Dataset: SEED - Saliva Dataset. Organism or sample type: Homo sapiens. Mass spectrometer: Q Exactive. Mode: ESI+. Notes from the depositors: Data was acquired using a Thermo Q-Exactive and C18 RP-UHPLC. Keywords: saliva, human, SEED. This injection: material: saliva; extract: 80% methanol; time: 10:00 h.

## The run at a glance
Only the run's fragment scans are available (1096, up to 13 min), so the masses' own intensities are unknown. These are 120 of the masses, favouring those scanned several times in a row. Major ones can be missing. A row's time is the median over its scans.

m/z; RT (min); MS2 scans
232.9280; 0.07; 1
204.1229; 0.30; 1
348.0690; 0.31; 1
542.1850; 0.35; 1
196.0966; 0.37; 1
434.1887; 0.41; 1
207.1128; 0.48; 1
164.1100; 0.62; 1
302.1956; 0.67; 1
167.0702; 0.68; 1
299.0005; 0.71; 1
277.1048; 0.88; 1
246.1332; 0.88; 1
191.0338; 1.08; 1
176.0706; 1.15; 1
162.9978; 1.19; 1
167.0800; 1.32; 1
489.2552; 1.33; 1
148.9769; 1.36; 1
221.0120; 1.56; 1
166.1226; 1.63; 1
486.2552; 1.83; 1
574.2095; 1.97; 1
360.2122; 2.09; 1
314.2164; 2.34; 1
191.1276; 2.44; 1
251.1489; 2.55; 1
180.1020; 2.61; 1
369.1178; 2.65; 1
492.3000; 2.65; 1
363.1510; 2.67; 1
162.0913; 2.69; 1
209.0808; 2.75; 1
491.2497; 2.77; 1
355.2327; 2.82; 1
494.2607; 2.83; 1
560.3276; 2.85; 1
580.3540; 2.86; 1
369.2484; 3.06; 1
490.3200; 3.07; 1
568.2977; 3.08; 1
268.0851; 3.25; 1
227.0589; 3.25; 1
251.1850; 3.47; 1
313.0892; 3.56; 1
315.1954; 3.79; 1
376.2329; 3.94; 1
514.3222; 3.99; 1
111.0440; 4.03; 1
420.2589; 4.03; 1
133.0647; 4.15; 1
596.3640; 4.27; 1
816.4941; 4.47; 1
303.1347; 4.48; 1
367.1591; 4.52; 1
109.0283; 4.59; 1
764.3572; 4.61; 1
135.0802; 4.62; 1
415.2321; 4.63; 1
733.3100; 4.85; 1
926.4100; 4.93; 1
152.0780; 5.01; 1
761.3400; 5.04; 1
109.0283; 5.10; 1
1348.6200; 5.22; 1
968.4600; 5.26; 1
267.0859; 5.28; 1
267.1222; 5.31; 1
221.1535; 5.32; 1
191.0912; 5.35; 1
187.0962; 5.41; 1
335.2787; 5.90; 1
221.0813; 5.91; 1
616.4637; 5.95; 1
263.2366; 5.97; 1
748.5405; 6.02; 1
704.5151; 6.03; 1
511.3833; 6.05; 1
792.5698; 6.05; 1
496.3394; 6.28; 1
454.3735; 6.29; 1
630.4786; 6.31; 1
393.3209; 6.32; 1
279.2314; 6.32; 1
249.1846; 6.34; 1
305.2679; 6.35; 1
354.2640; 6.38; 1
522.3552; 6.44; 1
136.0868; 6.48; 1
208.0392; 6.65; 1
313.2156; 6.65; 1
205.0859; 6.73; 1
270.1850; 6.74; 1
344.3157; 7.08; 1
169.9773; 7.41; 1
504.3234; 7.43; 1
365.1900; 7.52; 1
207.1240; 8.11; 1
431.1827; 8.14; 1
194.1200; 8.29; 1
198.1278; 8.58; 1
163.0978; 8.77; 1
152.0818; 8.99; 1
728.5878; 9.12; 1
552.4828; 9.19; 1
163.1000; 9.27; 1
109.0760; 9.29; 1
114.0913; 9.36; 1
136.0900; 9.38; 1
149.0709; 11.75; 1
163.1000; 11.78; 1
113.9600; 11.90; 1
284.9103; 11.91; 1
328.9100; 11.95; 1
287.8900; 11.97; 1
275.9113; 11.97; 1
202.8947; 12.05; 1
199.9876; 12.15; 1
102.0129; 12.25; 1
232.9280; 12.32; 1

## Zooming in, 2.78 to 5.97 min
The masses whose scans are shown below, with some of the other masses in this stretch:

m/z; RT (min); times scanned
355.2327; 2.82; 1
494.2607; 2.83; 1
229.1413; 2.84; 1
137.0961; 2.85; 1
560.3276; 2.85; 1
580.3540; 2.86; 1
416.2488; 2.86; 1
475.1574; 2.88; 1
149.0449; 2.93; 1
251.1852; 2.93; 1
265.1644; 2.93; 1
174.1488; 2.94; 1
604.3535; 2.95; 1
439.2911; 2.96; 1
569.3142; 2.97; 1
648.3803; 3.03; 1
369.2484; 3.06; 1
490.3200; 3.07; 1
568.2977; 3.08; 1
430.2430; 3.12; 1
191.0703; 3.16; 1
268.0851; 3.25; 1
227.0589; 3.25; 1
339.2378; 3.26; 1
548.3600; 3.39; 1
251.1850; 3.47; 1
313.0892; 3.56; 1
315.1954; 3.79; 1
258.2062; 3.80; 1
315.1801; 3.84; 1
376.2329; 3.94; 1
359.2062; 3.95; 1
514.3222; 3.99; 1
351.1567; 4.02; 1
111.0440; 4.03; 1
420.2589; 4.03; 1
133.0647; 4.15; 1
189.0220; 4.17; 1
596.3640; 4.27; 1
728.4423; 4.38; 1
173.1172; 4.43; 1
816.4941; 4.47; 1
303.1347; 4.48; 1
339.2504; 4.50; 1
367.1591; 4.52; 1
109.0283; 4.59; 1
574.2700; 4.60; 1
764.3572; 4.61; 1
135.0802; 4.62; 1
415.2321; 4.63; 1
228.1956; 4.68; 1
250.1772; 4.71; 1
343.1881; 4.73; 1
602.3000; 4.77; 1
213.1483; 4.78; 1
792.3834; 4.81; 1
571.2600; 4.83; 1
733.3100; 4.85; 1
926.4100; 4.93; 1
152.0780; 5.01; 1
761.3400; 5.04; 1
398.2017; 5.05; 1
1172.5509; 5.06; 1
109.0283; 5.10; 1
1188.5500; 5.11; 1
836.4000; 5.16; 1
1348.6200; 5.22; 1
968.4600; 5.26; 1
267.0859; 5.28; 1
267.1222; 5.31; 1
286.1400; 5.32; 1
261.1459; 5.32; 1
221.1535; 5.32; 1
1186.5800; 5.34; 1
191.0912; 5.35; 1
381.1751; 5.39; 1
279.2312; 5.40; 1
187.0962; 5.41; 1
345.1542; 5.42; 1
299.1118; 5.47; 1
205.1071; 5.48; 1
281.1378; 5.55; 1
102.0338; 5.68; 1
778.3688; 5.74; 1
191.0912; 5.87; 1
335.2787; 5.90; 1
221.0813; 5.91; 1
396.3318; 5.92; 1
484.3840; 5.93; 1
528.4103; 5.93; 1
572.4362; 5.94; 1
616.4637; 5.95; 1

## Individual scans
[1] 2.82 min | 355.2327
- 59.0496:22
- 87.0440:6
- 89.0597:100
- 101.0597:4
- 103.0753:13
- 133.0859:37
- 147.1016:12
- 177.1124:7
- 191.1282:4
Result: Ion C16H35O8+, likely [M+H]+ of C16H34O8; structure open. Confidence 0.99. Likely class: Organooxygen compounds.
Structure candidates for C16H34O8 [M+H]+, most likely first:
0.23 COCCOCCOCCOCCOCCOCCOCCOC
0.05 COCCOCCOCCOCCOCCOCCOCCCO
0.72 other
Peaks:
59.0496: C3H7O+
87.0440: C4H7O2+
89.0597: C4H9O2+
103.0753: C5H11O2+
133.0859: C6H13O3+
147.1016: C7H15O3+
177.1124: C8H17O4+ loss of C8H18O4

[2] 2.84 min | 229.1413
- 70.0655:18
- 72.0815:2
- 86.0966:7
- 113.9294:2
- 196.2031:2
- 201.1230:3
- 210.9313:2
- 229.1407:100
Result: By mass alone: 86.0966 C5H12N+, 70.0655 C4H8N+.

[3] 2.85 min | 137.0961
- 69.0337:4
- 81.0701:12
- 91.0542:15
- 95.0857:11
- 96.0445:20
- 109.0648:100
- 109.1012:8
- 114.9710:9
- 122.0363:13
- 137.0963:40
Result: Ion formula C9H13O+; adduct and structure open. Confidence 1.00.
Peaks:
69.0337: C4H5O+ loss of C5H8
81.0701: C6H9+ loss of C3H4O
91.0542: C7H7+ loss of C2H6O
95.0857: C7H11+ loss of C2H2O
109.0648: C7H9O+ loss of C2H4
109.1012: C8H13+ loss of CO
137.0963: C9H13O+ precursor

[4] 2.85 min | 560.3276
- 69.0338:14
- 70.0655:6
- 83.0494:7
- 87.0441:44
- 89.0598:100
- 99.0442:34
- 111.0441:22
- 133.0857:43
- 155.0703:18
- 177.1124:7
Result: Ion C24H50NO13+, likely [M+NH4]+ of C24H46O13; structure open. Confidence 0.96.
Peaks:
69.0338: C4H5O+
83.0494: C5H7O+
87.0441: C4H7O2+
89.0598: C4H9O2+
99.0442: C5H7O2+
111.0441: C6H7O2+
133.0857: C6H13O3+
155.0703: C8H11O3+
177.1124: C8H17O4+

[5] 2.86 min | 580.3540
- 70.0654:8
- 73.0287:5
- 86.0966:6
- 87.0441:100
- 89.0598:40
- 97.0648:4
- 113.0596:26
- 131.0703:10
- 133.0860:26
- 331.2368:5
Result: Ion formula probably C24H54NO14+. Confidence 0.66. Likely class: Organooxygen compounds.
Structure candidates for C24H50O14 [M+NH4]+, most likely first:
0.20 OCCOCCOCCOCCOCCOCCOCCOCCOCCOCCOCCOCCOO
0.04 OCCOCCOCCOCCOCCOCCOOCCOCCOCCOCCOCCOCCO
0.76 other
Peaks:
73.0287: C3H5O2+
87.0441: C4H7O2+
89.0598: C4H9O2+
97.0648: C6H9O+
113.0596: C6H9O2+
131.0703: C6H11O3+
133.0860: C6H13O3+

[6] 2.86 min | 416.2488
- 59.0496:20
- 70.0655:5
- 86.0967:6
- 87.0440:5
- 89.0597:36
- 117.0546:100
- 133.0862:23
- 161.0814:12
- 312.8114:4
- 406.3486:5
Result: Tentatively COC(=O)COCCOCCOCCOCCOCCOCCOCCO (C17H34O10, [M+NH4]+). Confidence 0.70. Likely class: Carboxylic acids and derivatives.
Structure candidates for C17H34O10 [M+NH4]+, most likely first:
0.70 COC(=O)COCCOCCOCCOCCOCCOCCOCCO
0.04 O=C(O)CCOCCOCCOCCOCCOCCOCCOCCO
0.26 other
Peaks:
59.0496: C3H7O+
87.0440: C4H7O2+
89.0597: C4H9O2+
117.0546: C5H9O3+
133.0862: C6H13O3+
161.0814: C7H13O4+

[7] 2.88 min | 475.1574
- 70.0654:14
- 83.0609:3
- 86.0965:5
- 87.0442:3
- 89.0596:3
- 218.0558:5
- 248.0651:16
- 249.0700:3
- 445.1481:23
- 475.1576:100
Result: Neutral losses: CH2O to 445.1481. By mass alone: 89.0596 C4H9O2+, 87.0442 C4H7O2+, 86.0965 C5H12N+, 83.0609 C4H7N2+, 70.0654 C4H8N+.

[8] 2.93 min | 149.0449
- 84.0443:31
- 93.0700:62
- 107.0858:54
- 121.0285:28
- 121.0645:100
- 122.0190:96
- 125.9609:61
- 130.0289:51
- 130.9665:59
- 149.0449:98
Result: By mass alone: 84.0443 C4H6NO+.

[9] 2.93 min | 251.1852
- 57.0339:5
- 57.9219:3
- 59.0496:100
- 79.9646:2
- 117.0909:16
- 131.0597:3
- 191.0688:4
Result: Tentatively Tetrapropylene glycol, CC(O)COC(C)COC(C)COC(C)CO (C12H26O5, [M+H]+). Confidence 0.53. Likely class: Organooxygen compounds.
Structure candidates for C12H26O5 [M+H]+, most likely first:
0.53 Tetrapropylene glycol, CC(O)COC(C)COC(C)COC(C)CO
0.07 CC(O)COCC(C)OC(C)COCC(C)O
0.06 1-[2-[2-(2-hydroxypropoxy)propoxy]propoxy]propan-2-ol, CC(O)COCC(C)OCC(C)OCC(C)O
0.04 3-[3-[3-(3-hydroxypropoxy)propoxy]propoxy]propan-1-ol, OCCCOCCCOCCCOCCCO
0.30 other
Peaks:
57.0339: C3H5O+
59.0496: C3H7O+ loss of C9H20O4
117.0909: C6H13O2+ loss of C6H14O3

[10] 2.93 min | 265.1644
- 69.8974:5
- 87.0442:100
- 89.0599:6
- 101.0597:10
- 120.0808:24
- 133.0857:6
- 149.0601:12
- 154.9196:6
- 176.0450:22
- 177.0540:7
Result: Candidate ion formulas, none certain: C12H25O6+, score 0.55. Top candidate: [M+H]+ of C12H24O6. If C12H25O6+: fragments: 149.0601 C9H9O2+, 133.0857 C6H13O3+, 101.0597 C5H9O2+, 89.0599 C4H9O2+, 87.0442 C4H7O2+.

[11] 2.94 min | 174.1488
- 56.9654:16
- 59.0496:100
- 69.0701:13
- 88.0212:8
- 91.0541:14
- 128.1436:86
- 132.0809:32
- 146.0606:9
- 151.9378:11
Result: Ion C9H20NO2+, likely [M+H]+ of C9H19NO2; structure open. Confidence 0.90. Likely class: Carboxylic acids and derivatives.
Peaks:
59.0496: C3H7O+ loss of C6H13NO
69.0701: C5H9+ loss of C4H11NO2
91.0541: C7H7+
128.1436: C8H18N+ loss of CH2O2

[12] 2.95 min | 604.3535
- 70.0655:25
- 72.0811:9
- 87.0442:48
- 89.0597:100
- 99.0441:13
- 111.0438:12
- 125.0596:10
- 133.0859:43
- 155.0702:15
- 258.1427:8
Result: Ion formula C26H54NO14+; adduct and structure open. Confidence 0.97.
Peaks:
87.0442: C4H7O2+
89.0597: C4H9O2+
99.0441: C5H7O2+
111.0438: C6H7O2+
125.0596: C7H9O2+
133.0859: C6H13O3+
155.0702: C8H11O3+

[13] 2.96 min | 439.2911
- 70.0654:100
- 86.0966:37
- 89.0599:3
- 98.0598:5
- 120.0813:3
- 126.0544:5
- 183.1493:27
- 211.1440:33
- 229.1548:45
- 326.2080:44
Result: Ion C22H39N4O5+, likely [M+H]+ of C22H38N4O5; structure open. Confidence 1.00. Likely class: Polypeptides.
Structure candidates for C22H38N4O5 [M+H]+, most likely first:
0.04 CC(C)CC(N)C(=O)N1CCCC1C(=O)N1CCCC1C(=O)NC(CC(C)C)C(=O)O
0.04 CCC(C)C(NC(=O)C1CCCN1C(=O)C1CCCN1C(=O)C(N)CC(C)C)C(=O)O (in silico)
0.03 CCC(C)C(N)C(=O)N1CCCC1C(=O)N1CCCC1C(=O)NC(C(=O)O)C(C)CC (in silico)
0.03 CCC(C)C(N)C(=O)N1CCCC1C(=O)N1CCCC1C(=O)NC(CC(C)C)C(=O)O (in silico)
0.86 other
Peaks:
70.0654: C4H8N+
86.0966: C5H12N+
98.0598: C5H8NO+
126.0544: C6H8NO2+
183.1493: C10H19N2O+
211.1440: C11H19N2O2+
229.1548: C11H21N2O3+
326.2080: C16H28N3O4+ loss of C6H11NO

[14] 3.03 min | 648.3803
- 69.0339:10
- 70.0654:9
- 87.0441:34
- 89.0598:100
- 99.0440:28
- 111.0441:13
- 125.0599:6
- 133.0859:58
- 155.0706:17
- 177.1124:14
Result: Ion C28H58NO15+, likely [M+NH4]+ of C28H54O15; structure open. Confidence 0.94.
Structure candidates for C28H54O15 [M+NH4]+, most likely first:
0.14 OCCOCCOCCOCCOCCOCCOC1COC2C(OCCOCCOCCOCCOCCO)COC12 (in silico)
0.86 other
Peaks:
69.0339: C4H5O+
87.0441: C4H7O2+
89.0598: C4H9O2+
99.0440: C5H7O2+
111.0441: C6H7O2+
125.0599: C7H9O2+
133.0859: C6H13O3+
155.0706: C8H11O3+
177.1124: C8H17O4+

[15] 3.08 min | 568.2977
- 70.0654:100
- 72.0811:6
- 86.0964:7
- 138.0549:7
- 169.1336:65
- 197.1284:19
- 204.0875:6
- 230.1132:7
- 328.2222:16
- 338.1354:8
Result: Ion C26H42N5O9+, likely [M+H]+ of C26H41N5O9; structure open. Confidence 0.96. Likely class: Polypeptides.
Structure candidates for C26H41N5O9 [M+H]+, most likely first:
0.12 CC(C)CC(NC(=O)C(NC(=O)C1CCCN1C(=O)C(CCC(=O)O)NC(=O)C1CCC(=O)N1)C(C)C)C(=O)O (in silico)
0.88 other
Peaks:
70.0654: C4H8N+
72.0811: C4H10N+
86.0964: C5H12N+
138.0549: C7H8NO2+
169.1336: C9H17N2O+
197.1284: C10H17N2O2+
230.1132: C9H16N3O4+
328.2222: C16H30N3O4+
338.1354: C15H20N3O6+

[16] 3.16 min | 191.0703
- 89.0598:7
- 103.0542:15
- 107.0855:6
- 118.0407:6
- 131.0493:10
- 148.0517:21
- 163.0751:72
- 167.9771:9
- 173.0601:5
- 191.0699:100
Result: Ion formula C11H11O3+; adduct and structure open. Confidence 1.00.
Peaks:
103.0542: C8H7+ loss of C3H4O3
107.0855: C8H11+ loss of C3O3
131.0493: C9H7O+ loss of C2H4O2
148.0517: C9H8O2+•
163.0751: C10H11O2+ loss of CO
173.0601: C11H9O2+ loss of H2O
191.0699: C11H11O3+ precursor

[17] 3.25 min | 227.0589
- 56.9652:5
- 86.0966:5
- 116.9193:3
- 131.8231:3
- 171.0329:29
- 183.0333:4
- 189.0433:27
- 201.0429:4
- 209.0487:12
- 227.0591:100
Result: Likely metal adduct ion. Confidence 0.97.

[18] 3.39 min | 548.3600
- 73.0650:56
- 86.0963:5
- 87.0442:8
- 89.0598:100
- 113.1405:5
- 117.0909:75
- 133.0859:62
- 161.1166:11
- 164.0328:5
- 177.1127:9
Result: By mass alone: 133.0859 C6H13O3+, 117.0909 C6H13O2+, 89.0598 C4H9O2+, 87.0442 C4H7O2+, 86.0963 C5H12N+, 73.0650 C4H9O+.

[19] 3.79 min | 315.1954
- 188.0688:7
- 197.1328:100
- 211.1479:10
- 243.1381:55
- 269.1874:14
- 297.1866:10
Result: Ion formula C20H27O3+; adduct and structure open. Confidence 1.00.
Peaks:
197.1328: C15H17+ loss of C5H10O3
211.1479: C16H19+ loss of C4H8O3
243.1381: C16H19O2+ loss of C4H8O

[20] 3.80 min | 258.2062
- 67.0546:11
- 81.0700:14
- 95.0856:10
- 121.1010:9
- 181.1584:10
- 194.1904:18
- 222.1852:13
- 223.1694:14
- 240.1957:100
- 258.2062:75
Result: Ion C14H28NO3+, likely [M+H]+ of C14H27NO3; structure open. Confidence 0.81.
Peaks:
67.0546: C5H7+ loss of C9H21NO3
81.0700: C6H9+ loss of C8H19NO3
95.0856: C7H11+ loss of C7H17NO3
121.1010: C9H13+
181.1584: C12H21O+ loss of C2H7NO2
194.1904: C13H24N+ loss of CH2O2 + H2O
222.1852: C14H24NO+ loss of 2 H2O
223.1694: C14H23O2+ loss of H2O + NH3
240.1957: C14H26NO2+ loss of H2O
258.2062: C14H28NO3+ precursor

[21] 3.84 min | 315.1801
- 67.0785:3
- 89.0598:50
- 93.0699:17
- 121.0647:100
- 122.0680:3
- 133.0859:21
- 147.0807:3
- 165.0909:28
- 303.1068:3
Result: Ion formula C16H27O6+; adduct and structure open. Confidence 1.00. Likely class: Phenol ethers.
Peaks:
89.0598: C4H9O2+
93.0699: C7H9+
121.0647: C8H9O+ loss of C8H18O5
133.0859: C6H13O3+ loss of C10H14O3
165.0909: C10H13O2+ loss of C6H14O4

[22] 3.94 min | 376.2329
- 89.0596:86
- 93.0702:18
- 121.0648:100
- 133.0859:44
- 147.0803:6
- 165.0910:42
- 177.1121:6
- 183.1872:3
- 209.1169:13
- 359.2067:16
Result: [M+NH4]+ of C18H30O7, probably OCCOCCOCCOCCOCCOCCOc1ccccc1. Confidence 0.78. Likely class: Phenol ethers.
Structure candidates for C18H30O7 [M+NH4]+, most likely first:
0.78 OCCOCCOCCOCCOCCOCCOc1ccccc1
0.22 other
Peaks:
89.0596: C4H9O2+ (*CCOCCO)
93.0702: C7H9+
121.0648: C8H9O+ (*CCOc1ccccc1)
133.0859: C6H13O3+ (*CCOCCOCCO)
147.0803: C10H11O+
165.0910: C10H13O2+ (*CCOCCOc1ccccc1)
177.1121: C8H17O4+ (*CCOCCOCCOCCO)
359.2067: C18H31O7+ loss of NH3

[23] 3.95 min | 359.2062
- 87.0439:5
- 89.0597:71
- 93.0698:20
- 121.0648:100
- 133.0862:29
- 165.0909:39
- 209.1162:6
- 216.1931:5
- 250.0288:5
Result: Elutes with scan 22, and the two masses fit one molecule, C18H30O7, as [M+NH4]+ there and [M+H]+ here. That would make the ion C18H31O7+.
Peaks:
87.0439: C4H7O2+
89.0597: C4H9O2+
93.0698: C7H9+
121.0648: C8H9O+
133.0862: C6H13O3+
165.0909: C10H13O2+ loss of C8H18O5

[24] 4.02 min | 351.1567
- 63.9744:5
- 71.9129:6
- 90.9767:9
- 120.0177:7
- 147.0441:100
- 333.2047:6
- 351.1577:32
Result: Ion formula probably C20H24NaO4+. Confidence 0.74.
Peaks:
147.0441: C9H7O2+
351.1577: C20H24NaO4+ precursor

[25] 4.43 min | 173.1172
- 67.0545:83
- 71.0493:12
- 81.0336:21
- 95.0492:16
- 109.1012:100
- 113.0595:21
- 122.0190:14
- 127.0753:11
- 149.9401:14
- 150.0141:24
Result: Ion formula C9H17O3+; adduct and structure open. Confidence 1.00.
Peaks:
67.0545: C5H7+ loss of C4H10O3
71.0493: C4H7O+ loss of C5H10O2
81.0336: C5H5O+
95.0492: C6H7O+
109.1012: C8H13+ loss of CH2O2 + H2O
113.0595: C6H9O2+ loss of C3H8O
127.0753: C7H11O2+ loss of C2H6O

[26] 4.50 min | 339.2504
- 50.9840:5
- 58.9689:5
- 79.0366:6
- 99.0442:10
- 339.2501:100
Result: Ion C18H36NaO4+, likely [M+Na]+ of C18H36O4; structure open. Confidence 0.71.
Structure candidates for C18H36O4 [M+Na]+, most likely first:
0.36 9,10-Dihydroxystearic acid, CCCCCCCCC(O)C(O)CCCCCCCC(=O)O
0.64 other
Peaks:
50.9840: CNaO+
99.0442: C5H7O2+
339.2501: C18H36NaO4+ precursor

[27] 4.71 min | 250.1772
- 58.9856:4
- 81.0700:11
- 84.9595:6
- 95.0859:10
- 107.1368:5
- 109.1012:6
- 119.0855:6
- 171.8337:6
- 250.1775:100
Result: Ion formula C13H25NNaO2+; adduct and structure open. This ion alone may not settle the call. Confidence 0.96.
Peaks:
81.0700: C6H9+ loss of C7H16NNaO2
95.0859: C7H11+ loss of C6H14NNaO2
109.1012: C8H13+ loss of C5H12NNaO2
119.0855: C9H11+
250.1775: C13H25NNaO2+ precursor

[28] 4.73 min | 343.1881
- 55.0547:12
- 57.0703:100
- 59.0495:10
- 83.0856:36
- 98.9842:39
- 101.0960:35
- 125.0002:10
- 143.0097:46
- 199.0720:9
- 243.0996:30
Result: Ion C14H32O7P+, likely [M+H]+ of C14H31O7P; structure open. Confidence 0.96. Likely class: Organic phosphoric acids and derivatives.
Peaks:
55.0547: C4H7+
57.0703: C4H9+
59.0495: C3H7O+
83.0856: C6H11+
98.9842: H4O4P+
101.0960: C6H13O+
125.0002: C2H6O4P+
143.0097: C2H8O5P+
243.0996: C8H20O6P+ loss of C6H12O

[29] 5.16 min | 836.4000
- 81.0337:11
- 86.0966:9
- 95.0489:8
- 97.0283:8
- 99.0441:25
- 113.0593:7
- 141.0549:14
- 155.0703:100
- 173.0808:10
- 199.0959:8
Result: By mass alone: 173.0808 C8H13O4+, 155.0703 C8H11O3+, 141.0549 C7H9O3+, 113.0593 C6H9O2+, 99.0441 C5H7O2+, 97.0283 C5H5O2+, 95.0489 C6H7O+, 86.0966 C5H12N+, 81.0337 C5H5O+.

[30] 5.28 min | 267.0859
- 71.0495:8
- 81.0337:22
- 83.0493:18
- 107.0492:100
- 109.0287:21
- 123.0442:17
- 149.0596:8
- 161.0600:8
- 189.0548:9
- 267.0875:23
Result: Ion formula C13H15O6+; adduct and structure open. Confidence 0.97.
Peaks:
71.0495: C4H7O+ loss of C9H8O5
81.0337: C5H5O+ loss of C8H10O5
83.0493: C5H7O+ loss of C8H8O5
107.0492: C7H7O+ loss of C6H8O5
109.0287: C6H5O2+ loss of C7H10O4
123.0442: C7H7O2+ loss of C6H8O4
149.0596: C9H9O2+ loss of C4H6O4
161.0600: C10H9O2+ loss of C3H6O4
189.0548: C11H9O3+ loss of C2H6O3
267.0875: C13H15O6+ precursor

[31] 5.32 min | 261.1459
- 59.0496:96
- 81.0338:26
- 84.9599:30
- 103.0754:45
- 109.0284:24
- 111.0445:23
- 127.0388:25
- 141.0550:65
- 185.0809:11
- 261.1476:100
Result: Ion formula probably C14H22NaO3+. This ion alone may not settle the call. Confidence 0.75.
Peaks:
59.0496: C3H7O+
81.0338: C5H5O+ loss of C9H17NaO2
103.0754: C5H11O2+ loss of C9H11NaO
109.0284: C6H5O2+ loss of C8H17NaO
111.0445: C6H7O2+ loss of C8H15NaO
127.0388: C6H7O3+ loss of C8H15Na
141.0550: C7H9O3+ loss of C7H13Na
261.1476: C14H22NaO3+ precursor

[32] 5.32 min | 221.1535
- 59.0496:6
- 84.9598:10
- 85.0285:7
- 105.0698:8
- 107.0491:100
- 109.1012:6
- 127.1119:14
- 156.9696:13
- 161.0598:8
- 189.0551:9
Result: Ion C14H21O2+, likely [M+H]+ of C14H20O2; structure open. Confidence 0.92.
Peaks:
59.0496: C3H7O+ loss of C11H14O
85.0285: C4H5O2+ loss of C10H16
105.0698: C8H9+ loss of C6H12O2
107.0491: C7H7O+ loss of C7H14O
109.1012: C8H13+ loss of C6H8O2
127.1119: C8H15O+ loss of C6H6O

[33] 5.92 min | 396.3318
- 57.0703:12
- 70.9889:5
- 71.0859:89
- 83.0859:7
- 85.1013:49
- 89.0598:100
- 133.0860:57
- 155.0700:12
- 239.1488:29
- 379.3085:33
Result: [M+NH4]+ of C20H42O6; a weak lead is 2-[2-[2-[2-(2-decoxyethoxy)ethoxy]ethoxy]ethoxy]ethanol, CCCCCCCCCCOCCOCCOCCOCCOCCO or something close to it. Confidence 0.51. Likely class: Organooxygen compounds.
Peaks:
57.0703: C4H9+
71.0859: C5H11+
83.0859: C6H11+
85.1013: C6H13+
89.0598: C4H9O2+
133.0860: C6H13O3+
155.0700: C8H11O3+
239.1488: C10H23O6+ loss of C10H23N

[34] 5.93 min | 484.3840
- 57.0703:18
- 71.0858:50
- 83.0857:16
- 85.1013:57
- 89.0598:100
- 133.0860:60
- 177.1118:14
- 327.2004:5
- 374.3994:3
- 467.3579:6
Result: [M+NH4]+ of C24H50O8; a weak lead is CCCCCCCCCCOCCOCCOCCOCCOCCOCCOCCO or something close to it. Confidence 0.66. Likely class: Organooxygen compounds.
Peaks:
57.0703: C4H9+
71.0858: C5H11+
83.0857: C6H11+
85.1013: C6H13+
89.0598: C4H9O2+
133.0860: C6H13O3+
177.1118: C8H17O4+
327.2004: C14H31O8+ loss of C10H23N
467.3579: C24H51O8+ loss of NH3

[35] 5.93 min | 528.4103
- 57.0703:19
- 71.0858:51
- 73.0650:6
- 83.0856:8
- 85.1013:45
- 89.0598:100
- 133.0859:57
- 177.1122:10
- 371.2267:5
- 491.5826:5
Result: [M+NH4]+ of C26H54O9; probably CCCCCCCCCCOCCOCCOCCOCCOCCOCCOCCOCCO or a near isomer. Confidence 0.70. Likely class: Organooxygen compounds.
Peaks:
57.0703: C4H9+
71.0858: C5H11+
73.0650: C4H9O+
83.0856: C6H11+
85.1013: C6H13+
89.0598: C4H9O2+
133.0859: C6H13O3+
177.1122: C8H17O4+
371.2267: C16H35O9+ loss of C10H23N

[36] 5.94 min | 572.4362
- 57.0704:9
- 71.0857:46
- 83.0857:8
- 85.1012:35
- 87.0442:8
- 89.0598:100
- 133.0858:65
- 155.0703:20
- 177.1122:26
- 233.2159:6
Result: [M+NH4]+ of C28H58O10; a weak lead is CCCCCCCCCCOCCOCCOCCOCCOCCOCCOCCOCCOCCO or something close to it. Confidence 0.51. Likely class: Organooxygen compounds.
Peaks:
57.0704: C4H9+
71.0857: C5H11+
83.0857: C6H11+
85.1012: C6H13+
87.0442: C4H7O2+
89.0598: C4H9O2+
133.0858: C6H13O3+
155.0703: C8H11O3+
177.1122: C8H17O4+

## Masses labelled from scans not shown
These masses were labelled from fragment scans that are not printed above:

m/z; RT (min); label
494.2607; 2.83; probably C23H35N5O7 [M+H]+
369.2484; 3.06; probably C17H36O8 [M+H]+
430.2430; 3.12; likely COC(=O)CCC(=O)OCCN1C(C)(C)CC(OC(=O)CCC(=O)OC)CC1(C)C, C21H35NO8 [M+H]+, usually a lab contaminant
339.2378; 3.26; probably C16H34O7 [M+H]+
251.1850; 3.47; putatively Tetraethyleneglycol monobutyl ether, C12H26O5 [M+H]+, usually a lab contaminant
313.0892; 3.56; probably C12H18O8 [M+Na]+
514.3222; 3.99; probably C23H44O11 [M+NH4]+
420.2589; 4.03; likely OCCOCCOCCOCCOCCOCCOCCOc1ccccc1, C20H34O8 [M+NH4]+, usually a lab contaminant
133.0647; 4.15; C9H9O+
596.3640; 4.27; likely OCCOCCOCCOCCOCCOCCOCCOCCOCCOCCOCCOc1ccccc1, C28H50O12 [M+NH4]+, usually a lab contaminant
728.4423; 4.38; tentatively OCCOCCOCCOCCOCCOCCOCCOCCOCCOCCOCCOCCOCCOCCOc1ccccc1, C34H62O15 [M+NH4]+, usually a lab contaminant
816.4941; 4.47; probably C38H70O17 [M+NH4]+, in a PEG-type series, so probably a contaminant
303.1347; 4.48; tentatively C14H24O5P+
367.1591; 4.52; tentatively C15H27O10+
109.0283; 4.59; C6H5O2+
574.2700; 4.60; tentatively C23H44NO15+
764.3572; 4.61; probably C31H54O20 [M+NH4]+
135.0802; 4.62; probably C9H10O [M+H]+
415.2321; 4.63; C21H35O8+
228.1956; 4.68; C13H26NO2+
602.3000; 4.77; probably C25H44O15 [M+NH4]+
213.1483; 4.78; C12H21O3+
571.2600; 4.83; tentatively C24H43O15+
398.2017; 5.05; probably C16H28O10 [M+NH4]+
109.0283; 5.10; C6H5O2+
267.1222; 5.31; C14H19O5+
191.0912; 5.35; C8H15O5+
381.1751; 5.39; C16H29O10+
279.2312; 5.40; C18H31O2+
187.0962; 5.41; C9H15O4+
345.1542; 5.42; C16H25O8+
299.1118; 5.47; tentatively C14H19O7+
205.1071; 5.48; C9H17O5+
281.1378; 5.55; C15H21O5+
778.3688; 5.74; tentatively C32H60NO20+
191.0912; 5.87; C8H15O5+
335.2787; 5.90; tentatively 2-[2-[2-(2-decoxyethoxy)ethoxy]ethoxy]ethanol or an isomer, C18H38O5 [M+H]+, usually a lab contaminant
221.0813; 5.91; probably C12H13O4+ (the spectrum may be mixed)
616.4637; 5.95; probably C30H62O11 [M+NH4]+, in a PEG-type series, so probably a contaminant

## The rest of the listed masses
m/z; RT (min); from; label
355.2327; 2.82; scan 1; probably C16H34O8 [M+H]+
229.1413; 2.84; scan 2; unknown
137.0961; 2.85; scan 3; C9H13O+
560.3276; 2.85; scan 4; probably C24H46O13 [M+NH4]+
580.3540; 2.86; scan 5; tentatively C24H54NO14+, in a PEG-type series, so probably a contaminant
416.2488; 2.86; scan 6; tentatively COC(=O)COCCOCCOCCOCCOCCOCCOCCO, C17H34O10 [M+NH4]+, usually a lab contaminant
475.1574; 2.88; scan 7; unknown
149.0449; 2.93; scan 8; unknown
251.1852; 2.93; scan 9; tentatively Tetrapropylene glycol, C12H26O5 [M+H]+, usually a lab contaminant
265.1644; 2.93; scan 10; unknown
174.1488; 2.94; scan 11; probably C9H19NO2 [M+H]+
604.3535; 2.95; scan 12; C26H54NO14+
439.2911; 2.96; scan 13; probably C22H38N4O5 [M+H]+
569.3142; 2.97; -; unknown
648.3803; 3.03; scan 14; probably C28H54O15 [M+NH4]+
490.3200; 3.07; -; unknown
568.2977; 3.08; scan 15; probably C26H41N5O9 [M+H]+
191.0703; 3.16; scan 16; C11H11O3+
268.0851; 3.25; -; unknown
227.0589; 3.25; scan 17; probably a metal adduct ion
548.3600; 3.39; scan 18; unknown
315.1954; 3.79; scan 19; C20H27O3+
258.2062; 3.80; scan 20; probably C14H27NO3 [M+H]+
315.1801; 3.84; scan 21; C16H27O6+
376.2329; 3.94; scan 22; likely OCCOCCOCCOCCOCCOCCOc1ccccc1, C18H30O7 [M+NH4]+, usually a lab contaminant
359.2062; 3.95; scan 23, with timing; probably [M+H]+ of the molecule that gives 376.2329 (likely OCCOCCOCCOCCOCCOCCOc1ccccc1), usually a lab contaminant
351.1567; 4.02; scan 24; tentatively C20H24NaO4+
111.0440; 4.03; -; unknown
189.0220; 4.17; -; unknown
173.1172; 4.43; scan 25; C9H17O3+
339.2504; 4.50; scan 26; probably C18H36O4 [M+Na]+
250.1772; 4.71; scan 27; probably C13H25NNaO2+
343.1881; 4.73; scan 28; probably C14H31O7P [M+H]+
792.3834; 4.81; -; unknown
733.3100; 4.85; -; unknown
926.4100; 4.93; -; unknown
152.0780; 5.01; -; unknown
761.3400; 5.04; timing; probably [2M+H]+ of the molecule that gives 398.2017 (C16H28O10)
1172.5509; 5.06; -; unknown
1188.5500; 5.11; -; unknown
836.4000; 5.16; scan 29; unknown
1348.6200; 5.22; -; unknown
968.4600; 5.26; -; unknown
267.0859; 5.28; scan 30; C13H15O6+
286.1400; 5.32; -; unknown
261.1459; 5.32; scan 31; tentatively C14H22NaO3+
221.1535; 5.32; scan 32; probably C14H20O2 [M+H]+
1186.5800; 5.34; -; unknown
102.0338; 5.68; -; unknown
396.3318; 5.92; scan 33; tentatively 2-[2-[2-[2-(2-decoxyethoxy)ethoxy]ethoxy]ethoxy]ethanol or an isomer, C20H42O6 [M+NH4]+, usually a lab contaminant
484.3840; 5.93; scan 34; tentatively CCCCCCCCCCOCCOCCOCCOCCOCCOCCOCCO or an isomer, C24H50O8 [M+NH4]+, usually a lab contaminant
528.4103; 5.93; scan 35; likely CCCCCCCCCCOCCOCCOCCOCCOCCOCCOCCOCCO or an isomer, C26H54O9 [M+NH4]+, usually a lab contaminant
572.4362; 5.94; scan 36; tentatively CCCCCCCCCCOCCOCCOCCOCCOCCOCCOCCOCCOCCO or an isomer, C28H58O10 [M+NH4]+, usually a lab contaminant

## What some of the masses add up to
- At 3.94 min, 2 masses probably come from one molecule, likely OCCOCCOCCOCCOCCOCCOc1ccccc1 (C18H30O7), usually a lab contaminant: 376.2329 [M+NH4]+ and 359.2062 [M+H]+.
- At 5.05 min, 2 masses probably come from one molecule, C16H28O10: 398.2017 [M+NH4]+ and 761.3400 [2M+H]+.